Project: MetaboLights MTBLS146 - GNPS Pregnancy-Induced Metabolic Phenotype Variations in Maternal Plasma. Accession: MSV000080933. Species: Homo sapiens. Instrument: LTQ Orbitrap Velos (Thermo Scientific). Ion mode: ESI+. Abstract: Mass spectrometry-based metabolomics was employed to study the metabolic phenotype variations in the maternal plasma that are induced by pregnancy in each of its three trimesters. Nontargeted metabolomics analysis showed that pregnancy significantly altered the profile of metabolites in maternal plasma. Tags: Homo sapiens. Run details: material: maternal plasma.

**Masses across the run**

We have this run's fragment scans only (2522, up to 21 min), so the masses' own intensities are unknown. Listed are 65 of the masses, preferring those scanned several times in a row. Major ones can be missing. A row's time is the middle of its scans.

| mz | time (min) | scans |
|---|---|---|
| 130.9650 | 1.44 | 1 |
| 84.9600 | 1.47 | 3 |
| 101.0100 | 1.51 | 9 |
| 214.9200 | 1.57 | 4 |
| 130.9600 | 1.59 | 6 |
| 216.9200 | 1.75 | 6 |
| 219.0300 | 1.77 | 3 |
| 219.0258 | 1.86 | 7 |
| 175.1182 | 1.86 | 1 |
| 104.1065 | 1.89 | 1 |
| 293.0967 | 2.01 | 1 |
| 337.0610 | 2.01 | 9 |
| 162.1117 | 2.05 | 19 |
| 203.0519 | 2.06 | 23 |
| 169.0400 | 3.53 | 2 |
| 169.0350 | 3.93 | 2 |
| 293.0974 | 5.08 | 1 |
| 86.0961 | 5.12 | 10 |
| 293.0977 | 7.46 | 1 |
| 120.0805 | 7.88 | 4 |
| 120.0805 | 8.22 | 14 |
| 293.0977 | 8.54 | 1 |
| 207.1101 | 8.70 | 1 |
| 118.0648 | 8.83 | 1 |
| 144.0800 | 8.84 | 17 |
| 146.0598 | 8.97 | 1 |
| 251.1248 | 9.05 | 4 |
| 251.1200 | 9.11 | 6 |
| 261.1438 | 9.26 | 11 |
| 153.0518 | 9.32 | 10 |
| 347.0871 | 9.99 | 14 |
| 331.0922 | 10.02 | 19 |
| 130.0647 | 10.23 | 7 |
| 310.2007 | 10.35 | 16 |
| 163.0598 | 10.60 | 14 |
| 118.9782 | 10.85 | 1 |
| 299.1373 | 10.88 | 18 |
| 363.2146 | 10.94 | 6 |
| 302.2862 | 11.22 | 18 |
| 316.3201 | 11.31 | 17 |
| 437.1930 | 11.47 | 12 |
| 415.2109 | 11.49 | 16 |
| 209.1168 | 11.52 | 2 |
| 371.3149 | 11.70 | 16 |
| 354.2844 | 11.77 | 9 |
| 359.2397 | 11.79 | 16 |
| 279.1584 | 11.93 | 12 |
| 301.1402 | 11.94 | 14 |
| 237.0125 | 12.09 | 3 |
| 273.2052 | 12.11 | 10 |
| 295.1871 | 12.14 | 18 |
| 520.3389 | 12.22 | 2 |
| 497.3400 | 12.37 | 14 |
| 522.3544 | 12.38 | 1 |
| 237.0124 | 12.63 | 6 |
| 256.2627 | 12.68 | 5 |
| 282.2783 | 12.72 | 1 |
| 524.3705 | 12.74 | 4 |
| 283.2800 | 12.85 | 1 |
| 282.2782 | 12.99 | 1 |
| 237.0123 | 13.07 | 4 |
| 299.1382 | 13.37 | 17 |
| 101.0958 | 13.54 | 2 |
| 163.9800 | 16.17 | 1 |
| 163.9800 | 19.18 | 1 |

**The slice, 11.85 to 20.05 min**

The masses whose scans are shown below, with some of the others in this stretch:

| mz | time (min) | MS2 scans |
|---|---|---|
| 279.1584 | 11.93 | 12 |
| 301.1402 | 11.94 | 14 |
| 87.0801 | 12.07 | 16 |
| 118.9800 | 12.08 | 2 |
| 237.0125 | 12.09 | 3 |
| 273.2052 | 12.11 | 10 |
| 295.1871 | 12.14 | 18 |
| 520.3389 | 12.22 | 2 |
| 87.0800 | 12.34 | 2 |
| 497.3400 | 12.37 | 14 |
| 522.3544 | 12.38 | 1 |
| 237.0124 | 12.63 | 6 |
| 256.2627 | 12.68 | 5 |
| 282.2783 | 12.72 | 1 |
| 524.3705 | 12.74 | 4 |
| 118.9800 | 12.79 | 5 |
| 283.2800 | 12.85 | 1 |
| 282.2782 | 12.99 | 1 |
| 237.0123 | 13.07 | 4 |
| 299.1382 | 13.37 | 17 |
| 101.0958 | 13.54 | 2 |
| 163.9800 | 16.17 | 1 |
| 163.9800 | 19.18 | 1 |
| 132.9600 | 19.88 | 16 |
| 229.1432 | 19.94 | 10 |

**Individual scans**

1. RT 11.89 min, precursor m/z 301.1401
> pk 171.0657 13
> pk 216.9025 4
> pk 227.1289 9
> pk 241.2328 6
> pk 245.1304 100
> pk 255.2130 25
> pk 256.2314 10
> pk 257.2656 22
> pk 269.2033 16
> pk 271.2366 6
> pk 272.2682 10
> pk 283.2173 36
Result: Best ion formula, uncertain: C16H22NaO4+. This ion alone may not settle the call. Some main peaks are unassigned, so the spectrum may be mixed.

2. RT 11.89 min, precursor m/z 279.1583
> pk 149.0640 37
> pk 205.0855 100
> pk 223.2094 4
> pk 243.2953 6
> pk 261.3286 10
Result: C16H23O4+; most likely C16H22O4 as [M+H]+. No structure assigned. This scan alone may not settle the call.
Ranked candidates for C16H22O4 [M+H]+:
- Dibutyl phthalate, CCCCOC(=O)c1ccccc1C(=O)OCCCC 19%
- something else 81%
Peak assignments:
- 205.0855 = C12H13O3+ (loss of C4H10O)

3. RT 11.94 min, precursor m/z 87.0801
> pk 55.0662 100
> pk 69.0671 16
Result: Best ion formula, uncertain: C5H11O+. This scan alone may not settle the call. Some main peaks are unassigned, so the spectrum may be mixed.

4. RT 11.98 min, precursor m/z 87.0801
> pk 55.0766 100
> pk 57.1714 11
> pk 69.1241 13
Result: Best ion formula, uncertain: C5H11O+. This scan alone may not settle the call. Some main peaks are unassigned, so the spectrum may be mixed.

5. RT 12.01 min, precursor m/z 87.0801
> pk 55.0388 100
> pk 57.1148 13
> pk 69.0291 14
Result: Ion formula C5H11O+; adduct and structure open. This scan alone may not settle the call. Some main peaks are unassigned, so the spectrum may be mixed.

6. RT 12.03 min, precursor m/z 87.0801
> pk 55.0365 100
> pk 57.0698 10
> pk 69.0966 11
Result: Ion formula C5H11O+; adduct and structure open. This scan alone may not settle the call. Some main peaks are unassigned, so the spectrum may be mixed.

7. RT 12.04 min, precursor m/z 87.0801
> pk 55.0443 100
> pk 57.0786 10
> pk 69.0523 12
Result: Ion formula C5H11O+; adduct and structure open. This scan alone may not settle the call. Some main peaks are unassigned, so the spectrum may be mixed.

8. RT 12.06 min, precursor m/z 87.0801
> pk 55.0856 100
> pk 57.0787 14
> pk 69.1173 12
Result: Best ion formula, uncertain: C5H11O+. This scan alone may not settle the call. Some main peaks are unassigned, so the spectrum may be mixed.

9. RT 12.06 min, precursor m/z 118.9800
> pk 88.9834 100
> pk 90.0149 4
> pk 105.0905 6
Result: Reads as inorganic or metal-containing ion. This scan alone may not settle the call.

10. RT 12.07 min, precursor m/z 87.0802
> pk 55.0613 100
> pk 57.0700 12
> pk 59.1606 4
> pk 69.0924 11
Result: Ion formula C5H11O+; adduct and structure open. This scan alone may not settle the call. Some main peaks are unassigned, so the spectrum may be mixed.

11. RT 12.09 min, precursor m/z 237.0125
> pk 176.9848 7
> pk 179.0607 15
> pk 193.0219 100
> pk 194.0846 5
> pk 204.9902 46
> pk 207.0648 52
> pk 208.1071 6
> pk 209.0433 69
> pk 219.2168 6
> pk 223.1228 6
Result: Reads as inorganic or metal-containing ion. This scan alone may not settle the call.

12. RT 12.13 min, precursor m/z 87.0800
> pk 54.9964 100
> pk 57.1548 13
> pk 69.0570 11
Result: Ion formula C5H11O+; adduct and structure open. This scan alone may not settle the call. Some main peaks are unassigned, so the spectrum may be mixed.

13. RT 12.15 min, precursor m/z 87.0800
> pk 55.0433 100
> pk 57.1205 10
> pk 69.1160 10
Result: Best ion formula, uncertain: C5H11O+. This scan alone may not settle the call. Some main peaks are unassigned, so the spectrum may be mixed.

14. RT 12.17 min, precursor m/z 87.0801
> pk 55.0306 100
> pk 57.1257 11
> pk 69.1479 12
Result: Ion formula C5H11O+; adduct and structure open. This scan alone may not settle the call. Some main peaks are unassigned, so the spectrum may be mixed.

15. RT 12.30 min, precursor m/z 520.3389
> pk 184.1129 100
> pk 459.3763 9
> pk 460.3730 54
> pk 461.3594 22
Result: Best ion formula, uncertain: C26H51NO7P+. This scan alone may not settle the call.
Peak assignments:
- 184.1129 = C13H14N+

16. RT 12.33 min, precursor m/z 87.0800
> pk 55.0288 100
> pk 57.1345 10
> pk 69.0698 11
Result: Best ion formula, uncertain: C5H11O+. This scan alone may not settle the call. Some main peaks are unassigned, so the spectrum may be mixed.

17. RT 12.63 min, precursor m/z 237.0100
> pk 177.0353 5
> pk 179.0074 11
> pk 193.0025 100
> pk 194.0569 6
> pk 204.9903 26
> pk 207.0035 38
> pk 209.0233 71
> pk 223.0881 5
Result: Reads as inorganic or metal-containing ion. This scan alone may not settle the call.

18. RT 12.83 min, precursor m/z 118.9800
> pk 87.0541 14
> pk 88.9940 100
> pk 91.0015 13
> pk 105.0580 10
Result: Reads as inorganic or metal-containing ion. This scan alone may not settle the call.

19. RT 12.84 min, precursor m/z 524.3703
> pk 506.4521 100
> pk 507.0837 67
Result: Best ion formula, uncertain: C26H55NO7P+. This scan alone may not settle the call. Some main peaks are unassigned, so the spectrum may be mixed.

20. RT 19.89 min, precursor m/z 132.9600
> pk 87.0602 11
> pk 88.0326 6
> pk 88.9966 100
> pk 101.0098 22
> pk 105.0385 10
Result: Reads as inorganic or metal-containing ion. This scan alone may not settle the call.

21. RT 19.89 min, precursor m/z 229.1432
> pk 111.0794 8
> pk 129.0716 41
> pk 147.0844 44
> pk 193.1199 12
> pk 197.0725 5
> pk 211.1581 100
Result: Ion formula C12H21O4+; adduct and structure open. This scan alone may not settle the call. Some main peaks are unassigned, so the spectrum may be mixed.

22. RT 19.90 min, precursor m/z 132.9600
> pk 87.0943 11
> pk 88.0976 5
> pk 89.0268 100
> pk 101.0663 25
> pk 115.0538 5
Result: Reads as inorganic or metal-containing ion. This scan alone may not settle the call.

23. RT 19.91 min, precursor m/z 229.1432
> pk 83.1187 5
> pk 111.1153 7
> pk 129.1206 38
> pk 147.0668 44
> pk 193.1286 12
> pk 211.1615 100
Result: Ion formula C12H21O4+; adduct and structure open. This scan alone may not settle the call. Some main peaks are unassigned, so the spectrum may be mixed.

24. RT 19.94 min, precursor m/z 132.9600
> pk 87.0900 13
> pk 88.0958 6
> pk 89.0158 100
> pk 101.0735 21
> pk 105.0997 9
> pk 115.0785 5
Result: Reads as inorganic or metal-containing ion. This scan alone may not settle the call.

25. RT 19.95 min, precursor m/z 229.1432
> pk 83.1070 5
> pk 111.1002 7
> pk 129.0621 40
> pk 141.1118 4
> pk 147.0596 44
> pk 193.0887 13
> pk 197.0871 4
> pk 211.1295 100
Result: Best ion formula, uncertain: C12H21O4+. This scan alone may not settle the call.

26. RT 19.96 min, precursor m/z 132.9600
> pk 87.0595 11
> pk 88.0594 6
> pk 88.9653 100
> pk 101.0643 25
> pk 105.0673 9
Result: Reads as inorganic or metal-containing ion. This scan alone may not settle the call.

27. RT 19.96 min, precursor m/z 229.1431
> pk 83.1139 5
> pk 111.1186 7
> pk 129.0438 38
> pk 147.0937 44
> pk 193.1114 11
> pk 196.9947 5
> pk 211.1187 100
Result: Best ion formula, uncertain: C12H21O4+. This scan alone may not settle the call. Some main peaks are unassigned, so the spectrum may be mixed.

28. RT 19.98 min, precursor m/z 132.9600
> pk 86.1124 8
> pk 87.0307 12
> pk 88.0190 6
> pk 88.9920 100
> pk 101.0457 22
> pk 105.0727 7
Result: Reads as inorganic or metal-containing ion. This scan alone may not settle the call.

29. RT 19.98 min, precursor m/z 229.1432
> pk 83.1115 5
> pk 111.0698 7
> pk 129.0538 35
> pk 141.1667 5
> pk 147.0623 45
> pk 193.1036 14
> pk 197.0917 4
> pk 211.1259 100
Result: Best ion formula, uncertain: C12H21O4+. This scan alone may not settle the call. Some main peaks are unassigned, so the spectrum may be mixed.

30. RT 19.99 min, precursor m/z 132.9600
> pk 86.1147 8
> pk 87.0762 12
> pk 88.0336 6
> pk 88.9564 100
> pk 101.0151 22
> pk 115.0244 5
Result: Reads as inorganic or metal-containing ion. This scan alone may not settle the call.

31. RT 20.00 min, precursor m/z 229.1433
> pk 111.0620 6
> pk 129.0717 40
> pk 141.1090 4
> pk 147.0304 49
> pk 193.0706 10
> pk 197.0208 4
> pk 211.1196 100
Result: Ion formula C12H21O4+; adduct and structure open. This scan alone may not settle the call. Some main peaks are unassigned, so the spectrum may be mixed.

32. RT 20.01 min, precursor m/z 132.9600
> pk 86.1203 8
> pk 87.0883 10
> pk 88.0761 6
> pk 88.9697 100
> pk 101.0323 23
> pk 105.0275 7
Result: Reads as inorganic or metal-containing ion. This scan alone may not settle the call.

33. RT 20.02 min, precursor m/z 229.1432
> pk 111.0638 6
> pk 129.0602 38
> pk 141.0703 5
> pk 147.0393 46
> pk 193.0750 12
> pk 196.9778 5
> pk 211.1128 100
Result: Best ion formula, uncertain: C12H21O4+. This scan alone may not settle the call. Some main peaks are unassigned, so the spectrum may be mixed.

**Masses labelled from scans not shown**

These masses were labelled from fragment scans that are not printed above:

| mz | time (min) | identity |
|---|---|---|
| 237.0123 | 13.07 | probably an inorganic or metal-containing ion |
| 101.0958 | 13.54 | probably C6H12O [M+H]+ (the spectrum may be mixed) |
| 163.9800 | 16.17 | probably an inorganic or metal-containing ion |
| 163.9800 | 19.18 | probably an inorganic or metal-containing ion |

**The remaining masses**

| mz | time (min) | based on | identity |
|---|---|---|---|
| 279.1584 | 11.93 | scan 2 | probably C16H22O4 [M+H]+ |
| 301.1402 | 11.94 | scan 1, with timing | probably [M+Na]+ of the molecule that gives 279.1584 (C16H22O4) |
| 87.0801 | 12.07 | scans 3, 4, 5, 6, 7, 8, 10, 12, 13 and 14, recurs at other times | tentatively C5H11O+ (the spectrum may be mixed) (perhaps background, or a peak's tail) |
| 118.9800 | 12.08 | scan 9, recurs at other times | probably an inorganic or metal-containing ion (perhaps background, or a peak's tail) |
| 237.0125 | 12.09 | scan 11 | probably an inorganic or metal-containing ion |
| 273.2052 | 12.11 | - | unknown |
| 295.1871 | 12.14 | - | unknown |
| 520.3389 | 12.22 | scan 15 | tentatively C26H51NO7P+ |
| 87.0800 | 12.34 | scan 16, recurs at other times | tentatively C5H11O+ (the spectrum may be mixed) (perhaps background, or a peak's tail) |
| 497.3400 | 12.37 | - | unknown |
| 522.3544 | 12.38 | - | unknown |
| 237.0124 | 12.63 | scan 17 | probably an inorganic or metal-containing ion |
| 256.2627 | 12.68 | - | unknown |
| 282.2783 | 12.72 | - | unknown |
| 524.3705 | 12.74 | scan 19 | tentatively C26H55NO7P+ (the spectrum may be mixed) |
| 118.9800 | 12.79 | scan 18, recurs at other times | probably an inorganic or metal-containing ion (perhaps background, or a peak's tail) |
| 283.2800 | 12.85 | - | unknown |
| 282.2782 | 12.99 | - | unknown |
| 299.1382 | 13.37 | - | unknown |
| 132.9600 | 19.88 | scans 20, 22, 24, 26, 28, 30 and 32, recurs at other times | probably an inorganic or metal-containing ion (perhaps background, or a peak's tail) |
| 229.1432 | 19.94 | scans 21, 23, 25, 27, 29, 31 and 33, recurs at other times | probably C12H21O4+ (the spectrum may be mixed) (perhaps background, or a peak's tail) |

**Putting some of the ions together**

- At 11.93 min, 2 masses probably come from one molecule, C16H22O4: 279.1584 [M+H]+ and 301.1402 [M+Na]+.